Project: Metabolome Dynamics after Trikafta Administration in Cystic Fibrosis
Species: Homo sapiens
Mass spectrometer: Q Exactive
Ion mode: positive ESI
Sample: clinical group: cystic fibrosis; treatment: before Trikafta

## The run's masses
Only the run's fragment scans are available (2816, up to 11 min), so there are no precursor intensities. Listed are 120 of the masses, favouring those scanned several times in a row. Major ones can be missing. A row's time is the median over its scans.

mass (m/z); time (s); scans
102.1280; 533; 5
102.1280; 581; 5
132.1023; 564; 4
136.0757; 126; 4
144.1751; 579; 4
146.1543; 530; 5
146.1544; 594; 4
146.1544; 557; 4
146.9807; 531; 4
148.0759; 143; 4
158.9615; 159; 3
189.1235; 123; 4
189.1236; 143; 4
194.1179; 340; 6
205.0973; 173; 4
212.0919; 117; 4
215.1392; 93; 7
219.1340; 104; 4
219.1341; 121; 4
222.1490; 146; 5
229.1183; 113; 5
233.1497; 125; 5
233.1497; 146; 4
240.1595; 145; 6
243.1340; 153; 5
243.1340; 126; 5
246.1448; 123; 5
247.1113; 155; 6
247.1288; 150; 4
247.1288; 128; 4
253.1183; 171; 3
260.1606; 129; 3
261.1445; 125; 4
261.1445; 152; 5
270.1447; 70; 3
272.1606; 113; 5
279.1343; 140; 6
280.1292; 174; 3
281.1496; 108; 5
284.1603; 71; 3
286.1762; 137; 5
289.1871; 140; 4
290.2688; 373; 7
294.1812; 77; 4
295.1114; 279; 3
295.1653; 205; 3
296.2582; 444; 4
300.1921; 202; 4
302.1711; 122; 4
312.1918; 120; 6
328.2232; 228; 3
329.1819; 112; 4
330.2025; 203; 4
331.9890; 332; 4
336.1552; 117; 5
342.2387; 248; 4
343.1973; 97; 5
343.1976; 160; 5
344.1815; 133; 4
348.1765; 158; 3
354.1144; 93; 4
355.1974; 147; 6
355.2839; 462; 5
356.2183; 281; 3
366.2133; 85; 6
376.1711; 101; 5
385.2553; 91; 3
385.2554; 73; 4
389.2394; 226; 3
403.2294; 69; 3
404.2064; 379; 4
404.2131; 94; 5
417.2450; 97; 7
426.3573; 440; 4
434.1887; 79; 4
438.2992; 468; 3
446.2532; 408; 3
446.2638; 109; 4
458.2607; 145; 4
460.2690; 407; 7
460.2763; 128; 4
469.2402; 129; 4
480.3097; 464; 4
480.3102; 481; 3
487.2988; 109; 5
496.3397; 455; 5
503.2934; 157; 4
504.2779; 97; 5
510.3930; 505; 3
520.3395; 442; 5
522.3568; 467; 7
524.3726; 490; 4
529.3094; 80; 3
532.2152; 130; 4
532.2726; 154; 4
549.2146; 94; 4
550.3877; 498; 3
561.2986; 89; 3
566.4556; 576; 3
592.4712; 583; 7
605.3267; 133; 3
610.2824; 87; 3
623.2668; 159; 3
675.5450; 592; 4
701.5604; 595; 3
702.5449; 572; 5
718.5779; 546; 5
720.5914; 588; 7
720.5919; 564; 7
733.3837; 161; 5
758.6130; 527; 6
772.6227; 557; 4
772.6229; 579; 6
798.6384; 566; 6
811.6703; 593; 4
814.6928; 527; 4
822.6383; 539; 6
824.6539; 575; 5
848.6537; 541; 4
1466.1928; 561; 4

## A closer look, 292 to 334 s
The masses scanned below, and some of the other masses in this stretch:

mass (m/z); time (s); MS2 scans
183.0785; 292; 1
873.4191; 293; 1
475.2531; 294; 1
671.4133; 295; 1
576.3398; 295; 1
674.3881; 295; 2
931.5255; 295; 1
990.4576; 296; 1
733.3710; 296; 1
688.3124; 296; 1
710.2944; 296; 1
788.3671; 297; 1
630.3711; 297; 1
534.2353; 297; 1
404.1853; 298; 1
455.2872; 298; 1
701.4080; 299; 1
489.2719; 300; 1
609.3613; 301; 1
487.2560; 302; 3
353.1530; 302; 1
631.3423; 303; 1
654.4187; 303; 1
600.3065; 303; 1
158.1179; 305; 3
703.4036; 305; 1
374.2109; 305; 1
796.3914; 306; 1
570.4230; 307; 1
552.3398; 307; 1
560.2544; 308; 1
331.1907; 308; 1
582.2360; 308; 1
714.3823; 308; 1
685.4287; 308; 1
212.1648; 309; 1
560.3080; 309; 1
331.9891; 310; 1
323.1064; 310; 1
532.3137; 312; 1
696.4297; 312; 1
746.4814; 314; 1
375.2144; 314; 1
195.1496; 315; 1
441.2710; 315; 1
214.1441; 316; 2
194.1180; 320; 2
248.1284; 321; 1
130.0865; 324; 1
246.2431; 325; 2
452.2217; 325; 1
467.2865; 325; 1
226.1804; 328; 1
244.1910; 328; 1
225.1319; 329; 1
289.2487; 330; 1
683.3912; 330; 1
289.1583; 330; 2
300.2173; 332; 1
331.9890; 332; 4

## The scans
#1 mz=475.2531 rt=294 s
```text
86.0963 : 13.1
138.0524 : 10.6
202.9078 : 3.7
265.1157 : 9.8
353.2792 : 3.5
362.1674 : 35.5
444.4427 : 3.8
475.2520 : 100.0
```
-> Likely formula C22H36N4O6 ([M+Na]+, ion C22H36N4NaO6+).
Annotated peaks:
  475.2520 C22H36N4NaO6+ precursor
  362.1674 C16H25N3NaO5+
  265.1157 C11H18N2NaO4+
  138.0524 C5H9NNaO2+
  86.0963 C5H12N+

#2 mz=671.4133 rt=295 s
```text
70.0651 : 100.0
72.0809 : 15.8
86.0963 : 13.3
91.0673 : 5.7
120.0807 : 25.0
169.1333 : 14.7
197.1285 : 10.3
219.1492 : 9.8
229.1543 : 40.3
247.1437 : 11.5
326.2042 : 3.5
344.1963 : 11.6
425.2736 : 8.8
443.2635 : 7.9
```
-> Likely formula C35H54N6O7 ([M+H]+, ion C35H55N6O7+).
Annotated peaks:
  344.1963 C19H26N3O3+
  247.1437 C14H19N2O2+
  229.1543 C11H21N2O3+
  219.1492 C13H19N2O+
  197.1285 C10H17N2O2+
  169.1333 C9H17N2O+
  120.0807 C8H10N+
  86.0963 C5H12N+
  72.0809 C4H10N+
  70.0651 C4H8N+

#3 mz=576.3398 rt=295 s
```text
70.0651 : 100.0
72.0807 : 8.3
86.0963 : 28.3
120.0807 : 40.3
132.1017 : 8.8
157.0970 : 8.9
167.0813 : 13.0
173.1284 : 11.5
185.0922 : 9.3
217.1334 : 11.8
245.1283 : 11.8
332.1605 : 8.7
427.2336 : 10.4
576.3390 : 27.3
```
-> [M+H]+ of C29H45N5O7; a weak lead is CCC(C)C(NC(=O)C(CO)NC(=O)C1CCCN1C(=O)C(CC(C)C)NC(=O)C(N)Cc1ccccc1)C(=O)O or something close to it. Likely class: Polypeptides.
Annotated peaks:
  576.3390 C29H46N5O7+ precursor
  427.2336 C23H31N4O4+
  332.1605 C17H22N3O4+
  245.1283 C14H17N2O2+
  217.1334 C13H17N2O+
  185.0922 C8H13N2O3+
  173.1284 C8H17N2O2+
  167.0813 C8H11N2O2+
  157.0970 C7H13N2O2+
  132.1017 C6H14NO2+
  120.0807 C8H10N+
  86.0963 C5H12N+
  72.0807 C4H10N+
  70.0651 C4H8N+

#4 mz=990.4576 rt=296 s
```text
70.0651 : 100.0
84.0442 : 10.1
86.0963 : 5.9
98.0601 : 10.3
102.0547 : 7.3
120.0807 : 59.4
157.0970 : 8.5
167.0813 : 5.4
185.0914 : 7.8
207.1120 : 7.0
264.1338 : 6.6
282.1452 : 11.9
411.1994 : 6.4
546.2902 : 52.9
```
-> Small ions: 120.0807 C8H10N+, 102.0547 C4H8NO2+, 98.0601 C5H8NO+, 86.0963 C5H12N+, 84.0442 C4H6NO+, 70.0651 C4H8N+.

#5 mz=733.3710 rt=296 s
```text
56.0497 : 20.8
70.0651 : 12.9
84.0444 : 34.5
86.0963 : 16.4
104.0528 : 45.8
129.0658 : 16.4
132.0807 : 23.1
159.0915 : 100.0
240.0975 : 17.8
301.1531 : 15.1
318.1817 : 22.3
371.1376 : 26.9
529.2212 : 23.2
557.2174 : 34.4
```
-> Tentative composition C34H53N8O8S+.
Annotated peaks:
  318.1817 C17H24N3O3+
  240.0975 C10H14N3O4+
  159.0915 C10H11N2+
  132.0807 C9H10N+
  129.0658 C5H9N2O2+
  104.0528 C4H10NS+
  86.0963 C5H12N+
  84.0444 C4H6NO+
  70.0651 C4H8N+
  56.0497 C3H6N+

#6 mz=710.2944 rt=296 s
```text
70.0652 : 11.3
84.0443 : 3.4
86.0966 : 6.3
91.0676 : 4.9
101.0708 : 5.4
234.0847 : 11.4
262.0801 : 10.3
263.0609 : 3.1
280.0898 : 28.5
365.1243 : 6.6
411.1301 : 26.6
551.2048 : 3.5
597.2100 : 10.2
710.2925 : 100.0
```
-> Likely formula C32H45N7O8S ([M+Na]+, ion C32H45N7NaO8S+). Likely class: Carboxylic acids and derivatives. This ion alone may not settle the call.
Annotated peaks:
  710.2925 C32H45N7NaO8S+ precursor
  234.0847 C9H13N3NaO3+
  101.0708 C4H9N2O+
  86.0966 C5H12N+
  84.0443 C4H6NO+
  70.0652 C4H8N+

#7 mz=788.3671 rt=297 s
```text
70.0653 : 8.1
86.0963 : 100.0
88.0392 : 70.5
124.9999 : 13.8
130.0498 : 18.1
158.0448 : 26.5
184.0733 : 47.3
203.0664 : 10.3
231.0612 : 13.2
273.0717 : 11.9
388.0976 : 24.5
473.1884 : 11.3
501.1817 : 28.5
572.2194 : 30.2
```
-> Small ions: 130.0498 C5H8NO3+, 88.0392 C3H6NO2+, 86.0963 C5H12N+, 70.0653 C4H8N+.

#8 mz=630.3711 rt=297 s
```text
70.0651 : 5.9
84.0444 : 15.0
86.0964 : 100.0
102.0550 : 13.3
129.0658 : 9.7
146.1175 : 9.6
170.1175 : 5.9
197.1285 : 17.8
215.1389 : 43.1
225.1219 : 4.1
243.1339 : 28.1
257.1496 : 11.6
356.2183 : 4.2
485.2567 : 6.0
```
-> Small ions: 129.0658 C5H9N2O2+, 102.0550 C4H8NO2+, 86.0964 C5H12N+, 84.0444 C4H6NO+, 70.0651 C4H8N+. Candidate ion formulas, none certain: C29H52N5O10+, score 0.08.

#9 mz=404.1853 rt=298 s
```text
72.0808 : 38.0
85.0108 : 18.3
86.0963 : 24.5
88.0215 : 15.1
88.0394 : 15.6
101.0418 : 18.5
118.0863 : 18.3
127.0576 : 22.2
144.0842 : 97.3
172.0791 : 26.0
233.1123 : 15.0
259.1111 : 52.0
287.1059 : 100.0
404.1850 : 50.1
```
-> Likely formula C17H29N3O6S ([M+H]+, ion C17H30N3O6S+). Likely class: Carboxylic acids and derivatives.
Annotated peaks:
  404.1850 C17H30N3O6S+ precursor
  287.1059 C12H19N2O4S+
  259.1111 C11H19N2O3S+
  233.1123 C9H17N2O5+
  172.0791 C8H14NOS+
  144.0842 C7H14NS+
  127.0576 C7H11S+
  118.0863 C5H12NO2+
  101.0418 C5H9S+
  88.0394 C3H6NO2+
  88.0215 C3H6NS+
  86.0963 C5H12N+
  85.0108 C4H5S+
  72.0808 C4H10N+

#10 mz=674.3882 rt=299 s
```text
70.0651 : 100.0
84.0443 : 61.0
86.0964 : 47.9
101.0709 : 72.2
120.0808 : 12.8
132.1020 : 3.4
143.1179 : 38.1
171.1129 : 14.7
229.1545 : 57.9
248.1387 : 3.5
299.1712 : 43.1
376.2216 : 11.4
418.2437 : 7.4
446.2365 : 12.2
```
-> Small ions: 143.1179 C7H15N2O+, 120.0808 C8H10N+, 101.0709 C4H9N2O+, 86.0964 C5H12N+, 84.0443 C4H6NO+, 70.0651 C4H8N+.

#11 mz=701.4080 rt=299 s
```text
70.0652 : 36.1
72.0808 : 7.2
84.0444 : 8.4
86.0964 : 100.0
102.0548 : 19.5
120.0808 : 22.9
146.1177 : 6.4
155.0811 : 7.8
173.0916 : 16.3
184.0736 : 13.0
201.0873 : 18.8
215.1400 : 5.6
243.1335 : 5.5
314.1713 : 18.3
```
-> Small ions: 173.0916 C7H13N2O3+, 146.1177 C7H16NO2+, 120.0808 C8H10N+, 102.0548 C4H8NO2+, 86.0964 C5H12N+, 84.0444 C4H6NO+, 72.0808 C4H10N+, 70.0652 C4H8N+. Candidate ion formulas, none certain: C41H54FN4O5+, score 0.34.

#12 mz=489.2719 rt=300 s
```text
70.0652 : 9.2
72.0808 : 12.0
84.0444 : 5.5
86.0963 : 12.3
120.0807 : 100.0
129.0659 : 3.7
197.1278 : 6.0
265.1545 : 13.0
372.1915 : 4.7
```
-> Likely formula C25H36N4O6 ([M+H]+, ion C25H37N4O6+). Likely class: Polypeptides.
Annotated peaks:
  372.1915 C20H26N3O4+
  265.1545 C14H21N2O3+
  197.1278 C10H17N2O2+
  120.0807 C8H10N+
  86.0963 C5H12N+
  84.0444 C4H6NO+
  72.0808 C4H10N+
  70.0652 C4H8N+
Candidates for C25H36N4O6 [M+H]+, with the chance of each:
  CCC(C)C(NC(=O)C1CCC(=O)N1)C(=O)NC(Cc1ccccc1)C(=O)NC(C(=O)O)C(C)C (in silico), p=10%
  CC(C)CC(NC(=O)C1CCC(=O)N1)C(=O)NC(Cc1ccccc1)C(=O)NC(C(=O)O)C(C)C (in silico), p=6%
  not listed, p=84%

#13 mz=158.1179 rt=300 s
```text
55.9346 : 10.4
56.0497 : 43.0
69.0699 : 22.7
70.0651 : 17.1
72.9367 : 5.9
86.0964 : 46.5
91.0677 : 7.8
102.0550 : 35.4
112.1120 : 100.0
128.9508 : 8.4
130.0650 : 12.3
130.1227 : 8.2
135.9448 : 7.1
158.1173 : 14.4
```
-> Likely formula C8H15NO2 ([M+H]+, ion C8H16NO2+).
Annotated peaks:
  158.1173 C8H16NO2+ precursor
  130.1227 C7H16NO+ loss of CO
  112.1120 C7H14N+ loss of CH2O2
  102.0550 C4H8NO2+ loss of C4H8
  86.0964 C5H12N+ loss of C3H4O2
  70.0651 C4H8N+ loss of C4H8O2
  69.0699 C5H9+ loss of C3H7NO2
  56.0497 C3H6N+
Candidates for C8H15NO2 [M+H]+, with the chance of each:
  2-(ethenylamino)-4-methylpentanoic acid, C=CNC(CC(C)C)C(=O)O, p=12%
  2-methyl-4-(2-methylpropyl)-1,3-oxazolidin-5-one, CC(C)CC1NC(C)OC1=O, p=4%
  not listed, p=84%

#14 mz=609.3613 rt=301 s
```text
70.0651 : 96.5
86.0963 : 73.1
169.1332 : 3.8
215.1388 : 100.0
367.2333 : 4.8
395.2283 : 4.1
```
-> Likely formula C29H48N6O8 ([M+H]+, ion C29H49N6O8+).
Annotated peaks:
  395.2283 C19H31N4O5+
  215.1388 C10H19N2O3+
  86.0963 C5H12N+
  70.0651 C4H8N+

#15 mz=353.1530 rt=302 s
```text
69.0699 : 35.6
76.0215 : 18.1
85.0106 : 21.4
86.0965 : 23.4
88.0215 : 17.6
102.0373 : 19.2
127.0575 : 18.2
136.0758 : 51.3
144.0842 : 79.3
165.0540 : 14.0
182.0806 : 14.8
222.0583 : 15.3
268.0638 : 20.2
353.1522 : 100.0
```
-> Likely formula C17H24N2O4S ([M+H]+, ion C17H25N2O4S+). Likely class: Carboxylic acids and derivatives.
Annotated peaks:
  353.1522 C17H25N2O4S+ precursor
  268.0638 C12H14NO4S+ loss of C5H11N
  222.0583 C11H12NO2S+
  182.0806 C9H12NO3+
  165.0540 C9H9O3+
  144.0842 C7H14NS+
  136.0758 C8H10NO+
  127.0575 C7H11S+
  102.0373 C4H8NS+
  88.0215 C3H6NS+
  86.0965 C5H12N+
  85.0106 C4H5S+
  76.0215 C2H6NS+
  69.0699 C5H9+
Candidates for C17H24N2O4S [M+H]+, with the chance of each:
  CC(C)CC1NC(C(=O)NC(Cc2ccc(O)cc2)C(=O)O)CS1 (in silico), p=9%
  CC(C)(C)C1NC(C(=O)NC(Cc2ccc(O)cc2)C(=O)O)CS1 (in silico), p=3%
  not listed, p=88%

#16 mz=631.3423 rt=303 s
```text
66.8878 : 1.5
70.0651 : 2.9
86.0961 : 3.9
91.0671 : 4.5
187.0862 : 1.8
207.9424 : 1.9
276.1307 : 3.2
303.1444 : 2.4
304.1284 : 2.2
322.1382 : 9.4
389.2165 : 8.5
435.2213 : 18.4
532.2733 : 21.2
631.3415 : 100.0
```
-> Comes out with scan 14, and the two masses fit one molecule, C29H48N6O8, as [M+H]+ there and [M+Na]+ here. That would make the ion C29H48N6NaO8+.
Annotated peaks:
  631.3415 C29H48N6NaO8+ precursor
  532.2733 C24H39N5NaO7+ loss of C5H9NO
  187.0862 C11H11N2O+
  86.0961 C5H12N+
  70.0651 C4H8N+

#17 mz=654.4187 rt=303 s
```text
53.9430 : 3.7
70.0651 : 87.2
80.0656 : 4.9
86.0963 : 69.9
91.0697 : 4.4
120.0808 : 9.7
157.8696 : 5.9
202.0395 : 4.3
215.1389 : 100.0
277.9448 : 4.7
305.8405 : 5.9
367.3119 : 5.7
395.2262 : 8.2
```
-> Small ions: 120.0808 C8H10N+, 86.0963 C5H12N+, 70.0651 C4H8N+.

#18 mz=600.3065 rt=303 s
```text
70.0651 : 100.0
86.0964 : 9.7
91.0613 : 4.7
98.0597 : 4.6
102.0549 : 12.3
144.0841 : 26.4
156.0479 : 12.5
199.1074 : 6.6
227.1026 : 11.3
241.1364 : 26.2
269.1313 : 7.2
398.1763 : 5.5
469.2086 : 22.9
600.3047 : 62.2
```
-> Small ions: 102.0549 C4H8NO2+, 86.0964 C5H12N+, 70.0651 C4H8N+.

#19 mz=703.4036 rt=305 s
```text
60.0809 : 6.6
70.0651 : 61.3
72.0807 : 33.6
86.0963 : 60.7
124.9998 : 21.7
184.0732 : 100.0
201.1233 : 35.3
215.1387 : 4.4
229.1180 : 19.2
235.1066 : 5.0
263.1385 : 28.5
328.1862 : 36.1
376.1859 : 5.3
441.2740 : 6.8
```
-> Small ions: 86.0963 C5H12N+, 72.0807 C4H10N+, 70.0651 C4H8N+, 60.0809 C3H10N+.

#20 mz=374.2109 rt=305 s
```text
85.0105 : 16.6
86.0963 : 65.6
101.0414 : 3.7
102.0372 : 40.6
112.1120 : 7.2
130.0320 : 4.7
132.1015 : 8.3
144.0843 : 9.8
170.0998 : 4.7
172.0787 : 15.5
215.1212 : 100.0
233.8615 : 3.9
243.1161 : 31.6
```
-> Small ions: 112.1120 C7H14N+, 86.0963 C5H12N+. Candidate ion formulas, none certain: C17H32N3O4S+, score 0.39.

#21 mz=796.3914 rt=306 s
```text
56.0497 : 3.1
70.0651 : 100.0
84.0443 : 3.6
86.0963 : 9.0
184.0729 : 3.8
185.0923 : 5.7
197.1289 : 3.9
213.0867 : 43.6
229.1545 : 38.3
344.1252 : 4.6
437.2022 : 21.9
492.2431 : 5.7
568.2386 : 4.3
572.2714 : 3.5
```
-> Small ions: 86.0963 C5H12N+, 70.0651 C4H8N+.

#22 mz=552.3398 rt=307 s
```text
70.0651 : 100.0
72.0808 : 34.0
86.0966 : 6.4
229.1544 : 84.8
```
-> Ion formula C27H46N5O7+; adduct and structure open.
Annotated peaks:
  229.1544 C11H21N2O3+
  86.0966 C5H12N+
  72.0808 C4H10N+
  70.0651 C4H8N+

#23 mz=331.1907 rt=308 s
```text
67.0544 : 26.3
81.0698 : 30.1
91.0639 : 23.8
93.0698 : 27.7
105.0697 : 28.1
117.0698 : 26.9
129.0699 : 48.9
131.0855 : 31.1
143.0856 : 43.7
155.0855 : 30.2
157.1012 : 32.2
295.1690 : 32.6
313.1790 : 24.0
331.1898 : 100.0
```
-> Ion formula C20H27O4+; adduct and structure open.
Annotated peaks:
  331.1898 C20H27O4+ precursor
  313.1790 C20H25O3+ loss of H2O
  295.1690 C20H23O2+ loss of 2 H2O
  157.1012 C12H13+
  155.0855 C12H11+
  143.0856 C11H11+
  131.0855 C10H11+
  129.0699 C10H9+
  117.0698 C9H9+
  105.0697 C8H9+
  93.0698 C7H9+
  81.0698 C6H9+
  67.0544 C5H7+

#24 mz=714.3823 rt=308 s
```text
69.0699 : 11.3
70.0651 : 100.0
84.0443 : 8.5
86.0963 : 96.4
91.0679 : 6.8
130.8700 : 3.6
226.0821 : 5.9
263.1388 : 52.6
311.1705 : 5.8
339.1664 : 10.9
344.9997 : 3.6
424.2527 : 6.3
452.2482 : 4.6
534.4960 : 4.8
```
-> Small ions: 86.0963 C5H12N+, 84.0443 C4H6NO+, 70.0651 C4H8N+, 69.0699 C5H9+.

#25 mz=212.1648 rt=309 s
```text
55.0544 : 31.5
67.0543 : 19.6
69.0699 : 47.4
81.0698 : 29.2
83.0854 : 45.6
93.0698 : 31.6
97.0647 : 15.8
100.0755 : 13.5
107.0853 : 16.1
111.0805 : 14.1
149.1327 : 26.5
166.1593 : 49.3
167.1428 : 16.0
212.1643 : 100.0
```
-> Ion formula C12H22NO2+; adduct and structure open.
Annotated peaks:
  212.1643 C12H22NO2+ precursor
  167.1428 C11H19O+ loss of CH3NO
  166.1593 C11H20N+ loss of CH2O2
  149.1327 C11H17+ loss of CH5NO2
  111.0805 C7H11O+
  107.0853 C8H11+
  100.0755 C5H10NO+
  97.0647 C6H9O+
  93.0698 C7H9+
  83.0854 C6H11+
  81.0698 C6H9+
  69.0699 C5H9+
  67.0543 C5H7+
  55.0544 C4H7+

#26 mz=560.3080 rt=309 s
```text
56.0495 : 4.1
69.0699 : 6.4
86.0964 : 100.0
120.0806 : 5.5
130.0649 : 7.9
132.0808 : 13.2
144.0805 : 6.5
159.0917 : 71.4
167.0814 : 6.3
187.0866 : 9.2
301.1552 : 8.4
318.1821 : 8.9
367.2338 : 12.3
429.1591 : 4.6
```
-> Likely formula C28H41N5O7 ([M+H]+, ion C28H42N5O7+). Likely class: Polypeptides.
Annotated peaks:
  367.2338 C18H31N4O4+
  318.1821 C17H24N3O3+
  301.1552 C17H21N2O3+
  187.0866 C11H11N2O+
  167.0814 C8H11N2O2+
  159.0917 C10H11N2+
  144.0805 C10H10N+
  132.0808 C9H10N+
  130.0649 C9H8N+
  120.0806 C8H10N+
  86.0964 C5H12N+
  69.0699 C5H9+
  56.0495 C3H6N+

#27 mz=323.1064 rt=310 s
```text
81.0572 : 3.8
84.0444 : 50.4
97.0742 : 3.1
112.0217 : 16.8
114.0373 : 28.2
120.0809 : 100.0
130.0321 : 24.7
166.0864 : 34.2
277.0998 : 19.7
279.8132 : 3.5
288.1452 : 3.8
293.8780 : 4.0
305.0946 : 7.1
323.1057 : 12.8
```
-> Ion C15H19N2O4S+; neutral C15H18N2O4S, RDBE 8; structure open.
Annotated peaks:
  323.1057 C15H19N2O4S+ precursor
  305.0946 C15H17N2O3S+ loss of H2O
  277.0998 C14H17N2O2S+ loss of CH2O2
  166.0864 C9H12NO2+
  130.0321 C5H8NOS+
  120.0809 C8H10N+
  114.0373 C5H8NS+
  112.0217 C5H6NS+
  84.0444 C4H6NO+

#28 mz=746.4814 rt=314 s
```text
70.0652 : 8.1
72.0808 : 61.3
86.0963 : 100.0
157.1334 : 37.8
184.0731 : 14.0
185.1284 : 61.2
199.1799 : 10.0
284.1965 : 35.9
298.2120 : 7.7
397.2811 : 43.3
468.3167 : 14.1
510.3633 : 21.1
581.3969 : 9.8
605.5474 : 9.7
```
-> Likely formula C38H63N7O8 ([M+H]+, ion C38H64N7O8+). Likely class: Polypeptides.
Annotated peaks:
  468.3167 C23H42N5O5+
  298.2120 C15H28N3O3+
  284.1965 C14H26N3O3+
  199.1799 C11H23N2O+
  185.1284 C9H17N2O2+
  157.1334 C8H17N2O+
  86.0963 C5H12N+
  72.0808 C4H10N+
  70.0652 C4H8N+

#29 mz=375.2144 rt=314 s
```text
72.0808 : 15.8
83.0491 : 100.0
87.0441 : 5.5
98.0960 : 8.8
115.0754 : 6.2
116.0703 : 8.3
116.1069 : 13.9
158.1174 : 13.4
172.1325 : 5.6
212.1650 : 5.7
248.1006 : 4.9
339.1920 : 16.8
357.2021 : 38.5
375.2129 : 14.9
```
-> Mass differences fit 2 H2O to 339.1920. Candidate ion formulas, none certain: C17H31N2O7+, score 0.52. If right, neutral C17H30N2O7, [M+H]+. If C17H31N2O7+: assigned ions: 357.2021 C17H29N2O6+, 339.1920 C17H27N2O5+, 212.1650 C12H22NO2+, 172.1325 C9H18NO2+, 158.1174 C8H16NO2+, 116.1069 C6H14NO+, 116.0703 C5H10NO2+, 115.0754 C6H11O2+, 98.0960 C6H12N+, 87.0441 C4H7O2+, 83.0491 C5H7O+, 72.0808 C4H10N+.

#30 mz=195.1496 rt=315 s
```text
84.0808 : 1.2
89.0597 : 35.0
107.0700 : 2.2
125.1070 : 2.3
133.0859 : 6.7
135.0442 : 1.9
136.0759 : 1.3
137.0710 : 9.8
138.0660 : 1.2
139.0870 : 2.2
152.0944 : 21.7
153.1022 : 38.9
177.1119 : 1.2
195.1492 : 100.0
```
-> Tentative composition C11H19N2O+. This ion alone may not settle the call.
Annotated peaks:
  195.1492 C11H19N2O+ precursor
  153.1022 C8H13N2O+ loss of C3H6
  152.0944 C8H12N2O+•
  139.0870 C7H11N2O+ loss of C4H8
  137.0710 C7H9N2O+ loss of C4H10
  125.1070 C7H13N2+ loss of C4H6O

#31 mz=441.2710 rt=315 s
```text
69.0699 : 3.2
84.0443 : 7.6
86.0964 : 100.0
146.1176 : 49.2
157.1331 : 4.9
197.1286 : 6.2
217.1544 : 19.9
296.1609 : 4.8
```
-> Likely formula C21H36N4O6 ([M+H]+, ion C21H37N4O6+). Likely class: Polypeptides.
Annotated peaks:
  296.1609 C14H22N3O4+
  217.1544 C10H21N2O3+
  197.1286 C10H17N2O2+
  157.1331 C8H17N2O+
  146.1176 C7H16NO2+
  86.0964 C5H12N+
  84.0443 C4H6NO+
Candidates for C21H36N4O6 [M+H]+, with the chance of each:
  CCC(C)C(NC(=O)C1CCC(=O)N1)C(=O)NC(C)C(=O)NC(CC(C)C)C(=O)OC (in silico), p=13%
  CCC(C)C(NC(=O)C1CCC(=O)N1)C(=O)NC(C)C(=O)NC(C(=O)OC)C(C)CC (in silico), p=5%
  not listed, p=82%

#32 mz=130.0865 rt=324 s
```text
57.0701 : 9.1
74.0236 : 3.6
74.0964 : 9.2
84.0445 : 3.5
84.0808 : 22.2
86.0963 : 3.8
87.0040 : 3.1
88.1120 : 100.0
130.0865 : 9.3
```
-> Likely formula C6H11NO2 ([M+H]+, ion C6H12NO2+).

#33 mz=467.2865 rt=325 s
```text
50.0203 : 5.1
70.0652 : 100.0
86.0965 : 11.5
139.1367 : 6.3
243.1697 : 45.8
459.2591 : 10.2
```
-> Likely formula C23H38N4O6 ([M+H]+, ion C23H39N4O6+). Likely class: Polypeptides.
Annotated peaks:
  243.1697 C12H23N2O3+
  86.0965 C5H12N+
  70.0652 C4H8N+

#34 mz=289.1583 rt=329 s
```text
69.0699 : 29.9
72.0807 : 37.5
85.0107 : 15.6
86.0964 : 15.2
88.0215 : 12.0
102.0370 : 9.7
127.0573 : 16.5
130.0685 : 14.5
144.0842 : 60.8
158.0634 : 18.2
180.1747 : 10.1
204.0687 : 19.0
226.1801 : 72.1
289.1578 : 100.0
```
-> Likely formula C13H24N2O3S ([M+H]+, ion C13H25N2O3S+). Likely class: Carboxylic acids and derivatives.
Annotated peaks:
  289.1578 C13H25N2O3S+ precursor
  226.1801 C13H24NO2+ loss of HNOS
  204.0687 C8H14NO3S+ loss of C5H11N
  180.1747 C12H22N+
  158.0634 C7H12NOS+
  144.0842 C7H14NS+
  130.0685 C6H12NS+
  127.0573 C7H11S+
  102.0370 C4H8NS+
  88.0215 C3H6NS+
  86.0964 C5H12N+
  85.0107 C4H5S+
  72.0807 C4H10N+
  69.0699 C5H9+
Candidates for C13H24N2O3S [M+H]+, with the chance of each:
  CC(C)CC1NC(C(=O)NC(C(=O)O)C(C)C)CS1 (in silico), p=12%
  CC(C)C(NC(=O)C1CSC(C(C)(C)C)N1)C(=O)O (in silico), p=4%
  not listed, p=84%

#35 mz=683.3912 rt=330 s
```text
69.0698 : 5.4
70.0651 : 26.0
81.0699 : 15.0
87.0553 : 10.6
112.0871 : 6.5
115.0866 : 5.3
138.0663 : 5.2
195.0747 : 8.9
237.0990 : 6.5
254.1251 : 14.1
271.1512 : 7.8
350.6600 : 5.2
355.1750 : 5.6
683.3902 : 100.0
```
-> Small ions: 115.0866 C5H11N2O+, 87.0553 C3H7N2O+, 81.0699 C6H9+, 70.0651 C4H8N+, 69.0698 C5H9+.

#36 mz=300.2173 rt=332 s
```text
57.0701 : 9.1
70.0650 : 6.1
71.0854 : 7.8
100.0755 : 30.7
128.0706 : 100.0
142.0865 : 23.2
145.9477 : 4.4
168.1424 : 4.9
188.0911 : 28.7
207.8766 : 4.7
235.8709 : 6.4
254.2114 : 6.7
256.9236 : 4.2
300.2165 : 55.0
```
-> Likely formula C16H29NO4 ([M+H]+, ion C16H30NO4+). Likely class: Carboxylic acids and derivatives.
Annotated peaks:
  300.2165 C16H30NO4+ precursor
  254.2114 C15H28NO2+ loss of CH2O2
  188.0911 C8H14NO4+
  142.0865 C7H12NO2+
  128.0706 C6H10NO2+
  100.0755 C5H10NO+
  71.0854 C5H11+
  70.0650 C4H8N+
  57.0701 C4H9+
Candidates for C16H29NO4 [M+H]+, with the chance of each:
  4-(2-ethylhexoxy)-4-oxo-2-pyrrolidin-1-ylbutanoic acid, CCCCC(CC)COC(=O)CC(C(=O)O)N1CCCC1, p=22%
  CCCCC(CC)COC(=O)CCN1CCCC1C(=O)O (in silico), p=8%
  not listed, p=70%

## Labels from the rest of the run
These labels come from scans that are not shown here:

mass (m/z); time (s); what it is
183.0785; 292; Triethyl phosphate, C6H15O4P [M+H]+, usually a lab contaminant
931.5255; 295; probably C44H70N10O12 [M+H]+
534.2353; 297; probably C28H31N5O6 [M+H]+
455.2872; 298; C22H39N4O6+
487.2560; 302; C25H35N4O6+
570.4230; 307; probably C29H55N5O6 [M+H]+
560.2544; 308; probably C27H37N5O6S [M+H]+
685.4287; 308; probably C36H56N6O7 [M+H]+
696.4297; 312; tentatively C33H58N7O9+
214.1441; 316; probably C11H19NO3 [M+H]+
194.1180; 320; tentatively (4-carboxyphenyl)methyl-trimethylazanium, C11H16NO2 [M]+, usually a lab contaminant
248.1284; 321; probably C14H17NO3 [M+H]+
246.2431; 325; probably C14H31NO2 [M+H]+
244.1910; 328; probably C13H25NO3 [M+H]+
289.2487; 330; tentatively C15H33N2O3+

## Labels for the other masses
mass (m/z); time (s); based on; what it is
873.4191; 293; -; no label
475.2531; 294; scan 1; probably C22H36N4O6 [M+Na]+
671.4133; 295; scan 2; probably C35H54N6O7 [M+H]+
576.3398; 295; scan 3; tentatively CCC(C)C(NC(=O)C(CO)NC(=O)C1CCCN1C(=O)C(CC(C)C)NC(=O)C(N)Cc1ccccc1)C(=O)O or an isomer, C29H45N5O7 [M+H]+
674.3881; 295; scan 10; no label
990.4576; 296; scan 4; no label
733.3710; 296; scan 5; tentatively C34H53N8O8S+
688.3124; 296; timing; probably [M+H]+ of the molecule that gives 710.2944 (C32H45N7O8S)
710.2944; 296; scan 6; probably C32H45N7O8S [M+Na]+
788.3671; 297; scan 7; no label
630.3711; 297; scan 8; no label
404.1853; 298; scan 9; probably C17H29N3O6S [M+H]+
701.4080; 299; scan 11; no label
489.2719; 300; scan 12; probably C25H36N4O6 [M+H]+
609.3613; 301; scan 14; probably C29H48N6O8 [M+H]+
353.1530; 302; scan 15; probably C17H24N2O4S [M+H]+
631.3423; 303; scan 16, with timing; probably [M+Na]+ of the molecule that gives 609.3613 (C29H48N6O8)
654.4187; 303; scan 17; no label
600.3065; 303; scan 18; no label
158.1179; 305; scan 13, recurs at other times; probably C8H15NO2 [M+H]+ (perhaps background, or a peak's tail)
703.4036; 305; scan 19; no label
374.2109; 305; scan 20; no label
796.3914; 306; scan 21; no label
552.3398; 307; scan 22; C27H46N5O7+
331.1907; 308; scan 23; C20H27O4+
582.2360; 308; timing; probably [M+Na]+ of the molecule that gives 560.2544 (C27H37N5O6S)
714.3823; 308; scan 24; no label
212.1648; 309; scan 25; C12H22NO2+
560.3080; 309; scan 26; probably C28H41N5O7 [M+H]+
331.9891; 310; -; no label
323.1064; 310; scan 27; C15H19N2O4S+
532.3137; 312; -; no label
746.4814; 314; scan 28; probably C38H63N7O8 [M+H]+
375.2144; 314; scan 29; no label
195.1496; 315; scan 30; tentatively C11H19N2O+
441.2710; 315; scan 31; probably C21H36N4O6 [M+H]+
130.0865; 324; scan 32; probably C6H11NO2 [M+H]+
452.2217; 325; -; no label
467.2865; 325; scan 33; probably C23H38N4O6 [M+H]+
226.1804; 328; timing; probably [M+H-H2O]+ of the molecule that gives 244.1910 (C13H25NO3)
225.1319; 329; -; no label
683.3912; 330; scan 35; no label
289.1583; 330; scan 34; probably C13H24N2O3S [M+H]+
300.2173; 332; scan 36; probably C16H29NO4 [M+H]+
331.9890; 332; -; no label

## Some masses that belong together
- At 296 s, 2 masses probably come from one molecule, C32H45N7O8S: 710.2944 [M+Na]+ and 688.3124 [M+H]+.
- At 301 s, 2 masses probably come from one molecule, C29H48N6O8: 609.3613 [M+H]+ and 631.3423 [M+Na]+.
- At 308 s, 2 masses probably come from one molecule, C27H37N5O6S: 560.2544 [M+H]+ and 582.2360 [M+Na]+.
- At 328 s, 2 masses probably come from one molecule, C13H25NO3: 244.1910 [M+H]+ and 226.1804 [M+H-H2O]+.